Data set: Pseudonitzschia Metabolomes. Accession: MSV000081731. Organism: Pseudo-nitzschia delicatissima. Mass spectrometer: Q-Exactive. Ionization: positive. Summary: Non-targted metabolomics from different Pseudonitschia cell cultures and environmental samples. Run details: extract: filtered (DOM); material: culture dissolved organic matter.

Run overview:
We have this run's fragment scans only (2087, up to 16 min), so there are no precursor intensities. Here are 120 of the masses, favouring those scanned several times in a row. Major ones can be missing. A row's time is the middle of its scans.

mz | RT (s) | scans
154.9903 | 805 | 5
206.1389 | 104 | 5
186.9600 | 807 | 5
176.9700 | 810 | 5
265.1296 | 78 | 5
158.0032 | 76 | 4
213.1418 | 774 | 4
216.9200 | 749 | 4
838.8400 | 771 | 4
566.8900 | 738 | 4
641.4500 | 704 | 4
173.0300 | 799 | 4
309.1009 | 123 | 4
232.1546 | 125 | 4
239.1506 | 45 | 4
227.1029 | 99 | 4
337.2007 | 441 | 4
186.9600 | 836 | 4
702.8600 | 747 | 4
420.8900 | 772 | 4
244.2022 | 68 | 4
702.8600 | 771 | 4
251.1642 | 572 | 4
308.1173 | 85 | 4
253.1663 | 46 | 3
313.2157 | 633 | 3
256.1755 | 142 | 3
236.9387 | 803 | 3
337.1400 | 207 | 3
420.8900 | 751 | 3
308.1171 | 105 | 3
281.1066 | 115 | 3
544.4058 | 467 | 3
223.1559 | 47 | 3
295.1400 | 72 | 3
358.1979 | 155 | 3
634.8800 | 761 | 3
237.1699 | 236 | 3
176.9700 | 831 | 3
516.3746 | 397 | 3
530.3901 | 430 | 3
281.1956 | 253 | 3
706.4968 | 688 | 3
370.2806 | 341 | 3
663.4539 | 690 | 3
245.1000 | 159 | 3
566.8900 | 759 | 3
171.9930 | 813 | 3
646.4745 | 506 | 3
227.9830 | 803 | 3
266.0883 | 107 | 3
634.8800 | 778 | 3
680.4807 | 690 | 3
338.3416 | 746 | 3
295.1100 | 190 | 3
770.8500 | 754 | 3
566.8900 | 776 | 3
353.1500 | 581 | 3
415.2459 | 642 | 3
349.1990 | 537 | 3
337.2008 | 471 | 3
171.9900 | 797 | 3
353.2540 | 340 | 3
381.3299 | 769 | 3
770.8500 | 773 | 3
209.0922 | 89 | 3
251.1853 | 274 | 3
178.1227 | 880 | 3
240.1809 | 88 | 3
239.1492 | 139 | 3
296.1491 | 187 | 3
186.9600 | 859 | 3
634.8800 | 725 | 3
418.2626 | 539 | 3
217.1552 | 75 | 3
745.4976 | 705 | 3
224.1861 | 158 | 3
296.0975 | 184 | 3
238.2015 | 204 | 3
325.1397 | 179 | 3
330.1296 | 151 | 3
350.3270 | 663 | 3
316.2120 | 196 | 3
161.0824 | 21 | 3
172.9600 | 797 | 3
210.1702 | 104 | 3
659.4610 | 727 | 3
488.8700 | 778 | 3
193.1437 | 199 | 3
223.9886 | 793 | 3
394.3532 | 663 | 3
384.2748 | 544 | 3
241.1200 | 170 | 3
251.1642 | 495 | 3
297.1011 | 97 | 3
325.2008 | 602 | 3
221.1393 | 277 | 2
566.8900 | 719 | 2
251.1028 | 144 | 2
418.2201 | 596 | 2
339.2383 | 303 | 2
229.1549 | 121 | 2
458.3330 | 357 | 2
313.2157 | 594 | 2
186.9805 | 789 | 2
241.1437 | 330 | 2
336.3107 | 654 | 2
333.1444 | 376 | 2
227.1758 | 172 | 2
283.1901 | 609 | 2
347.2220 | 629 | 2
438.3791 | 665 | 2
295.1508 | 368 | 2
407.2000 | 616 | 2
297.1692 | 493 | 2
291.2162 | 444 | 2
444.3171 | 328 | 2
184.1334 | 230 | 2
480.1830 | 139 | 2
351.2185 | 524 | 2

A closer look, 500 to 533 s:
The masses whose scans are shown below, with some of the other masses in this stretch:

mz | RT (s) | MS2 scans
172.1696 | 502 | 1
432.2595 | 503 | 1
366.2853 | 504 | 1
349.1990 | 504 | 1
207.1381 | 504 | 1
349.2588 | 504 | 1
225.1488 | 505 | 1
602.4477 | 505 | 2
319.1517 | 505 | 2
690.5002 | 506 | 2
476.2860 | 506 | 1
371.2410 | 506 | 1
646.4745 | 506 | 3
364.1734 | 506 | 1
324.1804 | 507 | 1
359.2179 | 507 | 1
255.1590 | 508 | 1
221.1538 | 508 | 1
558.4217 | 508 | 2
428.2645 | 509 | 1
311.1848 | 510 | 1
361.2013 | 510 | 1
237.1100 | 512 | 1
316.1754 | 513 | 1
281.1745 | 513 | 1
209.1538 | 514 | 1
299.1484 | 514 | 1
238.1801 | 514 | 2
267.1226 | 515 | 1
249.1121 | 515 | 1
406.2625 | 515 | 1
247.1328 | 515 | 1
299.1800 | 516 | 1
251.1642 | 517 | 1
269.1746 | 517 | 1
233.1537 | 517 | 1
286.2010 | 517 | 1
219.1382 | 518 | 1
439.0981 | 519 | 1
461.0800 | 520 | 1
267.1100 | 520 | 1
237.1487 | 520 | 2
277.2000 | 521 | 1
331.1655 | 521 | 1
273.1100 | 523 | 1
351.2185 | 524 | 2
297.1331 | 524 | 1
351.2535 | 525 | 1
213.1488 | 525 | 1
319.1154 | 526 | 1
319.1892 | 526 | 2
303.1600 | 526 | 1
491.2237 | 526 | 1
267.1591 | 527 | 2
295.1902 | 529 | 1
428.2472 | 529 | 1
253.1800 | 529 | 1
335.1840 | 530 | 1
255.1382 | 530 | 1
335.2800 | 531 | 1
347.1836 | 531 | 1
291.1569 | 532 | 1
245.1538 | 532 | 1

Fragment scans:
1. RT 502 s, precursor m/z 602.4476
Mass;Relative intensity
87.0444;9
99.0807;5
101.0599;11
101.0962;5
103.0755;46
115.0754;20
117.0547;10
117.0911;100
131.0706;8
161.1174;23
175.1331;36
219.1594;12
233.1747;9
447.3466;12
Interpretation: Likely formula C29H60O11 ([M+NH4]+, ion C29H64NO11+).
Assigned peaks:
- m/z 87.0444 C4H7O2+
- m/z 99.0807 C6H11O+
- m/z 101.0599 C5H9O2+
- m/z 101.0962 C6H13O+
- m/z 103.0755 C5H11O2+
- m/z 115.0754 C6H11O2+
- m/z 117.0547 C5H9O3+
- m/z 117.0911 C6H13O2+
- m/z 131.0706 C6H11O3+
- m/z 161.1174 C8H17O3+
- m/z 175.1331 C9H19O3+
- m/z 219.1594 C11H23O4+
- m/z 233.1747 C12H25O4+

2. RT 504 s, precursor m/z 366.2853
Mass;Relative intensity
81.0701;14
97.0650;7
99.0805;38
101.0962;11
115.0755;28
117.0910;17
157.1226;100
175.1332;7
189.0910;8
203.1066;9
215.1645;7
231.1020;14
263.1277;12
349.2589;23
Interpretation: Likely formula C18H36O6 ([M+NH4]+, ion C18H40NO6+).
Chance of each structure for C18H36O6 [M+NH4]+:
- C=CCOCC(C)OCC(C)OCC(C)OCC(C)OCC(C)O (0.17)
- CC1COC(C)COC(C)COC(C)COC(C)COC(C)CO1 (0.11)
- 1,5,9,13,17,21-hexaoxacyclotetracosane, C1COCCCOCCCOCCCOCCCOCCCOC1 (0.07)
- C=CCOC(C)COC(C)COC(C)COC(C)COC(C)CO (0.04)
- other (0.61)
Assigned peaks:
- m/z 81.0701 C6H9+
- m/z 97.0650 C6H9O+
- m/z 99.0805 C6H11O+
- m/z 101.0962 C6H13O+
- m/z 115.0755 C6H11O2+
- m/z 117.0910 C6H13O2+
- m/z 157.1226 C9H17O2+
- m/z 175.1332 C9H19O3+
- m/z 349.2589 C18H37O6+ loss of NH3

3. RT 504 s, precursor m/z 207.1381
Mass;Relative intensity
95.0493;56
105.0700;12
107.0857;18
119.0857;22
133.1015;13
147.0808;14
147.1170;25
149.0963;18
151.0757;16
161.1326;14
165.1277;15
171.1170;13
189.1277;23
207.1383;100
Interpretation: Ion formula C13H19O2+; adduct and structure open.
Assigned peaks:
- m/z 95.0493 C6H7O+
- m/z 105.0700 C8H9+
- m/z 107.0857 C8H11+
- m/z 119.0857 C9H11+ loss of C4H8O2
- m/z 133.1015 C10H13+ loss of C3H6O2
- m/z 147.0808 C10H11O+ loss of C3H8O
- m/z 147.1170 C11H15+ loss of C2H4O2
- m/z 149.0963 C10H13O+ loss of C3H6O
- m/z 151.0757 C9H11O2+ loss of C4H8
- m/z 161.1326 C12H17+ loss of CH2O2
- m/z 165.1277 C11H17O+ loss of C2H2O
- m/z 171.1170 C13H15+ loss of 2 H2O
- m/z 189.1277 C13H17O+ loss of H2O
- m/z 207.1383 C13H19O2+ (precursor)

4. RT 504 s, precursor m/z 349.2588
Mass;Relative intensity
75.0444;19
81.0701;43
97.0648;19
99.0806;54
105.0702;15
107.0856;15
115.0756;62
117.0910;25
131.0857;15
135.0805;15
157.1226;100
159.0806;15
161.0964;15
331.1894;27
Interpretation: Elutes with scan 2, and the two masses fit one molecule, C18H36O6, as [M+NH4]+ there and [M+H]+ here. That would make the ion C18H37O6+.
Assigned peaks:
- m/z 75.0444 C3H7O2+
- m/z 81.0701 C6H9+
- m/z 97.0648 C6H9O+
- m/z 99.0806 C6H11O+
- m/z 105.0702 C8H9+
- m/z 107.0856 C8H11+
- m/z 115.0756 C6H11O2+
- m/z 117.0910 C6H13O2+
- m/z 131.0857 C10H11+
- m/z 135.0805 C9H11O+
- m/z 157.1226 C9H17O2+
- m/z 159.0806 C11H11O+
- m/z 161.0964 C11H13O+

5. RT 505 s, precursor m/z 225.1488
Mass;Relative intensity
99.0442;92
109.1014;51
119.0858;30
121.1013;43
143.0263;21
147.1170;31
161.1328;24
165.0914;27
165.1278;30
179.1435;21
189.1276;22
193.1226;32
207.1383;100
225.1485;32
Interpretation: Likely formula C13H20O3 ([M+H]+, ion C13H21O3+).
Assigned peaks:
- m/z 99.0442 C5H7O2+
- m/z 109.1014 C8H13+
- m/z 119.0858 C9H11+
- m/z 121.1013 C9H13+
- m/z 147.1170 C11H15+ loss of C2H6O3
- m/z 161.1328 C12H17+ loss of CH2O2 + H2O
- m/z 165.0914 C10H13O2+ loss of C3H8O
- m/z 165.1278 C11H17O+ loss of C2H4O2
- m/z 179.1435 C12H19O+ loss of CH2O2
- m/z 189.1276 C13H17O+ loss of 2 H2O
- m/z 193.1226 C12H17O2+ loss of CH4O
- m/z 207.1383 C13H19O2+ loss of H2O
- m/z 225.1485 C13H21O3+ (precursor)

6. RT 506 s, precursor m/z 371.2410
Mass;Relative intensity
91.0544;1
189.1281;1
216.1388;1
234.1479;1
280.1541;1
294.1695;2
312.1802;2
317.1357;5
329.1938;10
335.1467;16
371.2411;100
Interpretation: Comes out with scan 2, and together they fit one molecule, C18H36O6, as [M+NH4]+ there and [M+Na]+ here. That would make the ion C18H36NaO6+.

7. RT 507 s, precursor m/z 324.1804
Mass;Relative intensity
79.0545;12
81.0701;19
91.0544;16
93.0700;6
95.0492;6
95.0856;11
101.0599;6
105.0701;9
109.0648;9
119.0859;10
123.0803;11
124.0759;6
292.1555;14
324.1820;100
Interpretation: Ion formula C17H26NO5+; adduct and structure open.
Assigned peaks:
- m/z 79.0545 C6H7+
- m/z 81.0701 C6H9+
- m/z 91.0544 C7H7+
- m/z 93.0700 C7H9+
- m/z 95.0492 C6H7O+
- m/z 95.0856 C7H11+
- m/z 101.0599 C5H9O2+
- m/z 105.0701 C8H9+
- m/z 109.0648 C7H9O+
- m/z 119.0859 C9H11+
- m/z 123.0803 C8H11O+
- m/z 124.0759 C7H10NO+
- m/z 292.1555 C16H22NO4+ loss of CH4O
- m/z 324.1820 C17H26NO5+ (precursor)

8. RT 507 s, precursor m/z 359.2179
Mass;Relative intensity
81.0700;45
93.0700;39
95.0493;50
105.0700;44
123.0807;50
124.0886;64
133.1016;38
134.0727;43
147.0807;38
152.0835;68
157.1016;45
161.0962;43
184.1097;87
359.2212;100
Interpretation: Best ion formula, uncertain: C17H31N2O6+. Another ion of the same compound would help confirm this.
Assigned peaks:
- m/z 81.0700 C6H9+
- m/z 93.0700 C7H9+
- m/z 95.0493 C6H7O+
- m/z 105.0700 C8H9+
- m/z 123.0807 C8H11O+
- m/z 133.1016 C10H13+
- m/z 134.0727 C9H10O+•
- m/z 147.0807 C10H11O+
- m/z 152.0835 C9H12O2+•
- m/z 157.1016 C12H13+
- m/z 161.0962 C11H13O+
- m/z 359.2212 C17H31N2O6+ (precursor)

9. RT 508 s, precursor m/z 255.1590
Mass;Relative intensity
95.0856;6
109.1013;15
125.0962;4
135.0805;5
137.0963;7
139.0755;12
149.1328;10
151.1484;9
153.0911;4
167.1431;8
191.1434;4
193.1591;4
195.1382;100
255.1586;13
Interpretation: Ion formula C14H23O4+; adduct and structure open.
Assigned peaks:
- m/z 95.0856 C7H11+
- m/z 109.1013 C8H13+
- m/z 125.0962 C8H13O+
- m/z 135.0805 C9H11O+
- m/z 137.0963 C9H13O+
- m/z 139.0755 C8H11O2+
- m/z 149.1328 C11H17+
- m/z 151.1484 C11H19+
- m/z 167.1431 C11H19O+ loss of C3H4O3
- m/z 191.1434 C13H19O+ loss of CH2O2 + H2O
- m/z 195.1382 C12H19O2+ loss of C2H4O2
- m/z 255.1586 C14H23O4+ (precursor)

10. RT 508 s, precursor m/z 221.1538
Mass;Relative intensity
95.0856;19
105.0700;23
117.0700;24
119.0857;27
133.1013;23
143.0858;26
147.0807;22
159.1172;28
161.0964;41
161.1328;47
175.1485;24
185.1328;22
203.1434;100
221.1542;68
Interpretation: Ion formula C14H21O2+; adduct and structure open.
Assigned peaks:
- m/z 95.0856 C7H11+
- m/z 105.0700 C8H9+
- m/z 117.0700 C9H9+
- m/z 119.0857 C9H11+
- m/z 133.1013 C10H13+ loss of C4H8O2
- m/z 143.0858 C11H11+
- m/z 147.0807 C10H11O+ loss of C4H10O
- m/z 159.1172 C12H15+ loss of C2H6O2
- m/z 161.0964 C11H13O+ loss of C3H8O
- m/z 161.1328 C12H17+ loss of C2H4O2
- m/z 175.1485 C13H19+ loss of CH2O2
- m/z 185.1328 C14H17+ loss of 2 H2O
- m/z 203.1434 C14H19O+ loss of H2O
- m/z 221.1542 C14H21O2+ (precursor)

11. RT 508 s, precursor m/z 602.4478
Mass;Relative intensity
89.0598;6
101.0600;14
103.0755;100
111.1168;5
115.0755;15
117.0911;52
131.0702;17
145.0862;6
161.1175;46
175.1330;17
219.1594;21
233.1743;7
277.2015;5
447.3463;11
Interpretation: Likely formula C29H60O11 ([M+NH4]+, ion C29H64NO11+).
Assigned peaks:
- m/z 89.0598 C4H9O2+
- m/z 101.0600 C5H9O2+
- m/z 103.0755 C5H11O2+
- m/z 111.1168 C8H15+
- m/z 115.0755 C6H11O2+
- m/z 117.0911 C6H13O2+
- m/z 131.0702 C6H11O3+
- m/z 145.0862 C7H13O3+
- m/z 161.1175 C8H17O3+
- m/z 175.1330 C9H19O3+
- m/z 219.1594 C11H23O4+
- m/z 233.1743 C12H25O4+
- m/z 277.2015 C14H29O5+

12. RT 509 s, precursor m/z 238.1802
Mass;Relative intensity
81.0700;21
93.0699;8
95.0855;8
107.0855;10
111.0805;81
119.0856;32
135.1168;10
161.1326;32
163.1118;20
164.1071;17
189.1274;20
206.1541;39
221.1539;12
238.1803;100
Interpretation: Ion formula C14H24NO2+; adduct and structure open.
Assigned peaks:
- m/z 81.0700 C6H9+
- m/z 93.0699 C7H9+
- m/z 95.0855 C7H11+
- m/z 107.0855 C8H11+
- m/z 111.0805 C7H11O+
- m/z 119.0856 C9H11+
- m/z 135.1168 C10H15+
- m/z 161.1326 C12H17+ loss of C2H7NO2
- m/z 163.1118 C11H15O+ loss of C3H9NO
- m/z 164.1071 C10H14NO+ loss of C4H10O
- m/z 189.1274 C13H17O+
- m/z 206.1541 C13H20NO+ loss of CH4O
- m/z 221.1539 C14H21O2+ loss of NH3
- m/z 238.1803 C14H24NO2+ (precursor)

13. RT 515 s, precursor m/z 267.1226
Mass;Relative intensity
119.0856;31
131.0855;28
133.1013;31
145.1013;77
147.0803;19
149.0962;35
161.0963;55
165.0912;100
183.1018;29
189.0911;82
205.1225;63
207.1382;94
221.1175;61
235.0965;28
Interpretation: Ion formula C14H19O5+; adduct and structure open.
Assigned peaks:
- m/z 119.0856 C9H11+
- m/z 131.0855 C10H11+
- m/z 133.1013 C10H13+
- m/z 145.1013 C11H13+
- m/z 147.0803 C10H11O+
- m/z 149.0962 C10H13O+
- m/z 161.0963 C11H13O+
- m/z 165.0912 C10H13O2+
- m/z 183.1018 C10H15O3+ loss of C4H4O2
- m/z 189.0911 C12H13O2+ loss of C2H6O3
- m/z 205.1225 C13H17O2+ loss of CH2O3
- m/z 221.1175 C13H17O3+ loss of CH2O2
- m/z 235.0965 C13H15O4+ loss of CH4O

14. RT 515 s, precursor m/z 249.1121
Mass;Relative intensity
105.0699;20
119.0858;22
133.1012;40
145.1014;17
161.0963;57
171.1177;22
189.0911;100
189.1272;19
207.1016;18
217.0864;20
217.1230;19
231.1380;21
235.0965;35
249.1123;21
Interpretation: Ion formula C14H17O4+; adduct and structure open.
Assigned peaks:
- m/z 105.0699 C8H9+
- m/z 119.0858 C9H11+
- m/z 133.1012 C10H13+
- m/z 145.1014 C11H13+
- m/z 161.0963 C11H13O+ loss of C3H4O3
- m/z 171.1177 C13H15+ loss of CH2O4
- m/z 189.0911 C12H13O2+ loss of C2H4O2
- m/z 207.1016 C12H15O3+ loss of C2H2O
- m/z 217.0864 C13H13O3+ loss of CH4O
- m/z 235.0965 C13H15O4+ loss of CH2
- m/z 249.1123 C14H17O4+ (precursor)

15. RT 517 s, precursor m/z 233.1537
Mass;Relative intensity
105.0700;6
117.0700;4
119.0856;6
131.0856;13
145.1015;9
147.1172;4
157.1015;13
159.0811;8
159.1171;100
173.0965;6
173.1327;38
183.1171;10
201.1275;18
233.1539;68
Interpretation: Ion formula C15H21O2+; adduct and structure open.
Assigned peaks:
- m/z 105.0700 C8H9+
- m/z 119.0856 C9H11+
- m/z 131.0856 C10H11+
- m/z 145.1015 C11H13+ loss of C4H8O2
- m/z 157.1015 C12H13+ loss of C3H8O2
- m/z 159.0811 C11H11O+ loss of C4H10O
- m/z 159.1171 C12H15+ loss of C3H6O2
- m/z 173.0965 C12H13O+ loss of C3H8O
- m/z 173.1327 C13H17+ loss of C2H4O2
- m/z 183.1171 C14H15+
- m/z 201.1275 C14H17O+ loss of CH4O
- m/z 233.1539 C15H21O2+ (precursor)

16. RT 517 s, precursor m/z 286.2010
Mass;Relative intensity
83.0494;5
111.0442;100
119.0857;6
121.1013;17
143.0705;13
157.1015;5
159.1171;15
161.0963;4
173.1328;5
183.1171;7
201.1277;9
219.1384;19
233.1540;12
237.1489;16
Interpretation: Ion formula C15H28NO4+; adduct and structure open.
Assigned peaks:
- m/z 83.0494 C5H7O+
- m/z 111.0442 C6H7O2+
- m/z 119.0857 C9H11+
- m/z 121.1013 C9H13+
- m/z 143.0705 C7H11O3+
- m/z 157.1015 C12H13+
- m/z 159.1171 C12H15+
- m/z 173.1328 C13H17+
- m/z 183.1171 C14H15+
- m/z 201.1277 C14H17O+
- m/z 219.1384 C14H19O2+
- m/z 233.1540 C15H21O2+ loss of 2 H2O + NH3
- m/z 237.1489 C14H21O3+

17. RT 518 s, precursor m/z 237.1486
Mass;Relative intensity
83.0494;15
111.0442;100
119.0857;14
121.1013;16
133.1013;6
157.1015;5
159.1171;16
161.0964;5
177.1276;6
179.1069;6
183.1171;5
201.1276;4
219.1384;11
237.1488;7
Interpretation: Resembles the [M+H]+ spectrum of 7-methylidene-10-oxo-4-propan-2-ylundec-5-enoic acid (C=C(C=CC(CCC(=O)O)C(C)C)CCC(C)=O, m/z 253.1798); the precursor differs by -CH4. Formula C14H20O3, [M+H]+. Treat the relationship as a lead only.
Assigned peaks:
- m/z 111.0442 C6H7O2+
- m/z 119.0857 C9H11+
- m/z 121.1013 C9H13+
- m/z 133.1013 C10H13+
- m/z 157.1015 C12H13+
- m/z 159.1171 C12H15+ loss of C2H6O3
- m/z 161.0964 C11H13O+ loss of C3H8O2
- m/z 177.1276 C12H17O+ loss of C2H4O2
- m/z 179.1069 C11H15O2+ loss of C3H6O
- m/z 183.1171 C14H15+ loss of 3 H2O
- m/z 201.1276 C14H17O+ loss of 2 H2O
- m/z 219.1384 C14H19O2+ loss of H2O
- m/z 237.1488 C14H21O3+ (precursor)

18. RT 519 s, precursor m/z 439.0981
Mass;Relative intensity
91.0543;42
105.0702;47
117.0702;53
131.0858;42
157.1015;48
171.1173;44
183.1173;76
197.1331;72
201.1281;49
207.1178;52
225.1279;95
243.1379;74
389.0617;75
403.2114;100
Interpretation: By mass alone: 171.1173 C13H15+, 157.1015 C12H13+, 131.0858 C10H11+, 117.0702 C9H9+, 105.0702 C8H9+, 91.0543 C7H7+. No formula scored well. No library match.

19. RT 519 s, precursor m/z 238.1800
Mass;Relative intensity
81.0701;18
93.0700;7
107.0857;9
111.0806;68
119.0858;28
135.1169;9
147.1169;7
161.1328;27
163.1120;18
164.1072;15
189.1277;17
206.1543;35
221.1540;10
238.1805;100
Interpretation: Ion formula C14H24NO2+; adduct and structure open.
Assigned peaks:
- m/z 81.0701 C6H9+
- m/z 93.0700 C7H9+
- m/z 107.0857 C8H11+
- m/z 111.0806 C7H11O+
- m/z 119.0858 C9H11+
- m/z 135.1169 C10H15+
- m/z 147.1169 C11H15+ loss of C3H9NO2
- m/z 161.1328 C12H17+ loss of C2H7NO2
- m/z 163.1120 C11H15O+ loss of C3H9NO
- m/z 164.1072 C10H14NO+ loss of C4H10O
- m/z 189.1277 C13H17O+
- m/z 206.1543 C13H20NO+ loss of CH4O
- m/z 221.1540 C14H21O2+ loss of NH3
- m/z 238.1805 C14H24NO2+ (precursor)

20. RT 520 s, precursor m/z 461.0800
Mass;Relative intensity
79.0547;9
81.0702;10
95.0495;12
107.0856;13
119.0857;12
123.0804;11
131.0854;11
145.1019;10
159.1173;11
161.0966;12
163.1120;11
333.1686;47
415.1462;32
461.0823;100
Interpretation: By mass alone: 163.1120 C11H15O+, 159.1173 C12H15+, 145.1019 C11H13+, 131.0854 C10H11+, 123.0804 C8H11O+, 119.0857 C9H11+, 107.0856 C8H11+, 95.0495 C6H7O+, 81.0702 C6H9+, 79.0547 C6H7+. No formula scored well. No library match.

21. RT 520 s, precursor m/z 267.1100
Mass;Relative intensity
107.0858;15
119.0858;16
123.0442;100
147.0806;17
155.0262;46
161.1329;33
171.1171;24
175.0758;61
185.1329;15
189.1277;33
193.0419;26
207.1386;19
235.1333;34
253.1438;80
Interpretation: By mass alone: 171.1171 C13H15+, 123.0442 C7H7O2+, 119.0858 C9H11+, 107.0858 C8H11+. No formula scored well. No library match.

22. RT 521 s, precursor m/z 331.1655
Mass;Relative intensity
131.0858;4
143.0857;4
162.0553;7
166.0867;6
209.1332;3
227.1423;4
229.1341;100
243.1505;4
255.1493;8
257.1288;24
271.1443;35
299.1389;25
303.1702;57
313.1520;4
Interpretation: Likely formula C18H22N2O4 ([M+H]+, ion C18H23N2O4+).
Assigned peaks:
- m/z 162.0553 C9H8NO2+
- m/z 166.0867 C9H12NO2+
- m/z 229.1341 C14H17N2O+
- m/z 255.1493 C16H19N2O+ loss of C2H4O3
- m/z 257.1288 C15H17N2O2+ loss of C3H6O2
- m/z 271.1443 C16H19N2O2+ loss of C2H4O2
- m/z 299.1389 C17H19N2O3+ loss of CH4O
- m/z 303.1702 C17H23N2O3+ loss of CO

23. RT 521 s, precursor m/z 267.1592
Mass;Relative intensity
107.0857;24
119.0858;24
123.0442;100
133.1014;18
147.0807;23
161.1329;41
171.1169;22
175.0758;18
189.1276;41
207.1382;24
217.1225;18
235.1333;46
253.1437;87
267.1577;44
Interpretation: Ion formula C15H23O4+; adduct and structure open.
Assigned peaks:
- m/z 107.0857 C8H11+
- m/z 119.0858 C9H11+
- m/z 123.0442 C7H7O2+
- m/z 133.1014 C10H13+
- m/z 147.0807 C10H11O+
- m/z 161.1329 C12H17+
- m/z 171.1169 C13H15+
- m/z 189.1276 C13H17O+ loss of C2H6O3
- m/z 207.1382 C13H19O2+ loss of C2H4O2
- m/z 217.1225 C14H17O2+
- m/z 235.1333 C14H19O3+ loss of CH4O
- m/z 253.1437 C14H21O4+ loss of CH2
- m/z 267.1577 C15H23O4+ (precursor)

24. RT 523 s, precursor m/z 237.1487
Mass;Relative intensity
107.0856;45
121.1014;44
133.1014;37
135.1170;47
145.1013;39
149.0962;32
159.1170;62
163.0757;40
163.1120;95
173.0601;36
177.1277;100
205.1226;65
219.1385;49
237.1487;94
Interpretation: Level 3: related to the [M+H-H2O]+ ion of Walleminone, C=C1CC(O)C(O)C(C)C(=O)CC2C1CC2(C)C, with +O -CH2 (+1.9793 Da). That gives C14H21O3+. The link is tentative.
Assigned peaks:
- m/z 107.0856 C8H11+
- m/z 121.1014 C9H13+
- m/z 133.1014 C10H13+
- m/z 135.1170 C10H15+
- m/z 145.1013 C11H13+ loss of C3H8O3
- m/z 149.0962 C10H13O+ loss of C4H8O2
- m/z 159.1170 C12H15+ loss of C2H6O3
- m/z 163.0757 C10H11O2+ loss of C4H10O
- m/z 163.1120 C11H15O+ loss of C3H6O2
- m/z 177.1277 C12H17O+ loss of C2H4O2
- m/z 219.1385 C14H19O2+ loss of H2O
- m/z 237.1487 C14H21O3+ (precursor)

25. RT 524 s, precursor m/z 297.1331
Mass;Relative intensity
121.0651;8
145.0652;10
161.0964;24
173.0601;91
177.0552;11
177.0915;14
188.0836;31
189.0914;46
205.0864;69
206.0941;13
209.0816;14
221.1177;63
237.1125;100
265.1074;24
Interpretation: Likely formula C15H20O6 ([M+H]+, ion C15H21O6+).
Assigned peaks:
- m/z 121.0651 C8H9O+
- m/z 145.0652 C10H9O+
- m/z 161.0964 C11H13O+
- m/z 177.0552 C10H9O3+
- m/z 177.0915 C11H13O2+
- m/z 188.0836 C12H12O2+•
- m/z 189.0914 C12H13O2+
- m/z 205.0864 C12H13O3+ loss of C3H8O3
- m/z 206.0941 C12H14O3+•
- m/z 209.0816 C11H13O4+ loss of C4H8O2
- m/z 221.1177 C13H17O3+ loss of C2H4O3
- m/z 237.1125 C13H17O4+ loss of C2H4O2
- m/z 265.1074 C14H17O5+ loss of CH4O

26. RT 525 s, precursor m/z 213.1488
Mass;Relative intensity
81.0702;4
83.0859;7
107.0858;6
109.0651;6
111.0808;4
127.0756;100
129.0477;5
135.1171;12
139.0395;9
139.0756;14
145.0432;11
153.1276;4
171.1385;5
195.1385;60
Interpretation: Ion formula C12H21O3+; adduct and structure open.
Assigned peaks:
- m/z 81.0702 C6H9+
- m/z 83.0859 C6H11+
- m/z 107.0858 C8H11+
- m/z 109.0651 C7H9O+
- m/z 111.0808 C7H11O+
- m/z 127.0756 C7H11O2+ loss of C5H10O
- m/z 135.1171 C10H15+ loss of C2H6O3
- m/z 139.0756 C8H11O2+ loss of C4H10O
- m/z 171.1385 C10H19O2+ loss of C2H2O
- m/z 195.1385 C12H19O2+ loss of H2O

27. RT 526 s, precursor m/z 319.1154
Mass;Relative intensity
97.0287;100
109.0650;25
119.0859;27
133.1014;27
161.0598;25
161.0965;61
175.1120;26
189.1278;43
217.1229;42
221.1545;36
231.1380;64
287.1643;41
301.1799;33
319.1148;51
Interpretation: Appears at about the same time as scan 25, and the two masses fit one molecule, C15H20O6, as [M+H]+ there and [M+Na]+ here. The ion is then C15H20NaO6+.
Assigned peaks:
- m/z 97.0287 C5H5O2+
- m/z 109.0650 C7H9O+
- m/z 119.0859 C9H11+
- m/z 133.1014 C10H13+
- m/z 161.0598 C10H9O2+
- m/z 161.0965 C11H13O+
- m/z 175.1120 C12H15O+
- m/z 189.1278 C13H17O+
- m/z 217.1229 C14H17O2+
- m/z 319.1148 C15H20NaO6+ (precursor)

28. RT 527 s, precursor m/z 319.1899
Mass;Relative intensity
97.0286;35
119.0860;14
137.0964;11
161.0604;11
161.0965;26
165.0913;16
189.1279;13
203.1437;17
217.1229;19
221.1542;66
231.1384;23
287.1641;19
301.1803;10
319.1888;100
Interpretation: Ion formula C19H27O4+; adduct and structure open.
Assigned peaks:
- m/z 97.0286 C5H5O2+
- m/z 119.0860 C9H11+
- m/z 137.0964 C9H13O+
- m/z 161.0604 C10H9O2+
- m/z 161.0965 C11H13O+
- m/z 165.0913 C10H13O2+
- m/z 189.1279 C13H17O+
- m/z 203.1437 C14H19O+
- m/z 217.1229 C14H17O2+
- m/z 221.1542 C14H21O2+ loss of C5H6O2
- m/z 231.1384 C15H19O2+ loss of C4H8O2
- m/z 287.1641 C18H23O3+ loss of CH4O
- m/z 301.1803 C19H25O3+ loss of H2O
- m/z 319.1888 C19H27O4+ (precursor)

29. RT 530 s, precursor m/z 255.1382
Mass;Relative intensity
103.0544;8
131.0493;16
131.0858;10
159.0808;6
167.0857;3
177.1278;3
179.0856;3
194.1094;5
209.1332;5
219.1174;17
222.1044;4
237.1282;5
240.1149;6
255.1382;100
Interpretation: Ion formula C17H19O2+; adduct and structure open.
Assigned peaks:
- m/z 103.0544 C8H7+
- m/z 131.0493 C9H7O+
- m/z 131.0858 C10H11+
- m/z 159.0808 C11H11O+ loss of C6H8O
- m/z 167.0857 C13H11+ loss of C4H8O2
- m/z 179.0856 C14H11+ loss of C3H8O2
- m/z 194.1094 C15H14+•
- m/z 209.1332 C16H17+ loss of CH2O2
- m/z 219.1174 C17H15+ loss of 2 H2O
- m/z 222.1044 C16H14O+•
- m/z 237.1282 C17H17O+ loss of H2O
- m/z 240.1149 C16H16O2+•
- m/z 255.1382 C17H19O2+ (precursor)

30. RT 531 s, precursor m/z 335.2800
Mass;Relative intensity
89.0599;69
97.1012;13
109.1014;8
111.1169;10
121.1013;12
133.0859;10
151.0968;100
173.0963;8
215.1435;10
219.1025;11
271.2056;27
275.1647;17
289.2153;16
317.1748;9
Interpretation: Likely formula C18H38O5 ([M+H]+, ion C18H39O5+).
Chance of each structure for C18H38O5 [M+H]+:
- 12-[2-[2-(2-hydroxyethoxy)ethoxy]ethoxy]dodecan-1-ol, OCCCCCCCCCCCCOCCOCCOCCO (0.10)
- 1-[2-[2-(2-hydroxyethoxy)ethoxy]ethoxy]dodecan-2-ol, CCCCCCCCCCC(O)COCCOCCOCCO (0.08)
- other (0.82)
Assigned peaks:
- m/z 97.1012 C7H13+
- m/z 109.1014 C8H13+
- m/z 111.1169 C8H15+
- m/z 121.1013 C9H13+
- m/z 151.0968 C6H15O4+

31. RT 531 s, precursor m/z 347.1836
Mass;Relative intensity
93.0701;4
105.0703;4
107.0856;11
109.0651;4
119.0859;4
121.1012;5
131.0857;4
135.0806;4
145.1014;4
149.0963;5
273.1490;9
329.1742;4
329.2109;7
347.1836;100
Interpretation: Ion formula C18H28NaO5+; adduct and structure open. Another ion of the same compound would help confirm this.
Assigned peaks:
- m/z 93.0701 C7H9+
- m/z 105.0703 C8H9+
- m/z 107.0856 C8H11+
- m/z 109.0651 C7H9O+
- m/z 119.0859 C9H11+
- m/z 121.1012 C9H13+
- m/z 131.0857 C10H11+
- m/z 135.0806 C9H11O+
- m/z 145.1014 C11H13+
- m/z 149.0963 C10H13O+
- m/z 273.1490 C17H21O3+
- m/z 329.1742 C18H26NaO4+ loss of H2O
- m/z 347.1836 C18H28NaO5+ (precursor)

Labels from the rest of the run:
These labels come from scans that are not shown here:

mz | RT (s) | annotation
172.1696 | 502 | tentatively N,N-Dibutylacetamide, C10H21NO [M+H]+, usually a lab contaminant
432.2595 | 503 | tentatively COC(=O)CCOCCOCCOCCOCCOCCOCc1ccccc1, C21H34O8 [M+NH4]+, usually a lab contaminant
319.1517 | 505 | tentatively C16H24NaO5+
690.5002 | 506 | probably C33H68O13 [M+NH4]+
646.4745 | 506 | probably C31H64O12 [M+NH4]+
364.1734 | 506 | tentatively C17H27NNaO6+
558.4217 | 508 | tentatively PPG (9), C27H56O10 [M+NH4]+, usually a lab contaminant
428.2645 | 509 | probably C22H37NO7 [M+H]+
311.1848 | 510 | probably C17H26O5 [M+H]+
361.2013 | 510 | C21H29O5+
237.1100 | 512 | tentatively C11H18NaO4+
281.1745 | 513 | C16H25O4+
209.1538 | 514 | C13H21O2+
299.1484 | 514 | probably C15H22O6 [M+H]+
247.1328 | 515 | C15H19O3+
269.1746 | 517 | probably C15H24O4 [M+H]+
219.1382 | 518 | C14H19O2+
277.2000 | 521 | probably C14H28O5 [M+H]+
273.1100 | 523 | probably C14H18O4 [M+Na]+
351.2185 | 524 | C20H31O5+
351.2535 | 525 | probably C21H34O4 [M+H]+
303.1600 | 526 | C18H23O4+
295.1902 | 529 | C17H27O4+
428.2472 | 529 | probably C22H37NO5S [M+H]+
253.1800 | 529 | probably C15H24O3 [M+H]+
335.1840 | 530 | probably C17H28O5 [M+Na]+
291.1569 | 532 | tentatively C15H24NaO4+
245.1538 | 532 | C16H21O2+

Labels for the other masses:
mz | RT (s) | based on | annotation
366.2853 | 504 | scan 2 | probably C18H36O6 [M+NH4]+
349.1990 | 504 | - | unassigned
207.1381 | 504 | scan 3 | C13H19O2+
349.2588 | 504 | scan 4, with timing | probably [M+H]+ of the molecule that gives 366.2853 (C18H36O6)
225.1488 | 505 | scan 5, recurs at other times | probably C13H20O3 [M+H]+ (perhaps background, or a peak's tail)
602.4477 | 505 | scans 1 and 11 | probably C29H60O11 [M+NH4]+
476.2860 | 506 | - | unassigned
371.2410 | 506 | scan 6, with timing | probably [M+Na]+ of the molecule that gives 366.2853 (C18H36O6)
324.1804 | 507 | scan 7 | C17H26NO5+
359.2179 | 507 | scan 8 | tentatively C17H31N2O6+
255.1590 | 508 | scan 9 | C14H23O4+
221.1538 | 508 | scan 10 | C14H21O2+
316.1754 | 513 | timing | probably [M+NH4]+ of the molecule that gives 299.1484 (C15H22O6)
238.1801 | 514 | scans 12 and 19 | C14H24NO2+
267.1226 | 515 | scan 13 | C14H19O5+
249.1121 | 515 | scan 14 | C14H17O4+
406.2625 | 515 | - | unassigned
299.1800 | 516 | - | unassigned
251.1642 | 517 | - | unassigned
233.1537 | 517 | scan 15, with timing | probably [M+H-2H2O]+ of the molecule that gives 269.1746 (C15H24O4)
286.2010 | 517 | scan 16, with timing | probably [M+NH4]+ of the molecule that gives 269.1746 (C15H24O4)
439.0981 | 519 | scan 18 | unassigned
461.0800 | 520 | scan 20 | unassigned
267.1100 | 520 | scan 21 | unassigned
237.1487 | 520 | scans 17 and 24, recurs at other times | probably C14H20O3 [M+H]+ (perhaps background, or a peak's tail)
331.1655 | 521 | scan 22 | probably C18H22N2O4 [M+H]+
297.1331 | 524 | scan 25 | probably C15H20O6 [M+H]+
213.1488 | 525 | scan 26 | C12H21O3+
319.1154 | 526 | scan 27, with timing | probably [M+Na]+ of the molecule that gives 297.1331 (C15H20O6)
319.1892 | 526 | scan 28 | C19H27O4+
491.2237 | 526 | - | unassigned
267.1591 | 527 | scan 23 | C15H23O4+
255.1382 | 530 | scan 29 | C17H19O2+
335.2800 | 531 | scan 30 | probably C18H38O5 [M+H]+
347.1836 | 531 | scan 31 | probably C18H28NaO5+

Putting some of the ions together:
- At 504 s, 3 masses probably come from one molecule, C18H36O6: 366.2853 [M+NH4]+, 349.2588 [M+H]+ and 371.2410 [M+Na]+.
- At 514 s, 2 masses probably come from one molecule, C15H22O6: 299.1484 [M+H]+ and 316.1754 [M+NH4]+.
- At 517 s, 3 masses probably come from one molecule, C15H24O4: 269.1746 [M+H]+, 286.2010 [M+NH4]+ and 233.1537 [M+H-2H2O]+.
- At 524 s, 2 masses probably come from one molecule, C15H20O6: 297.1331 [M+H]+ and 319.1154 [M+Na]+.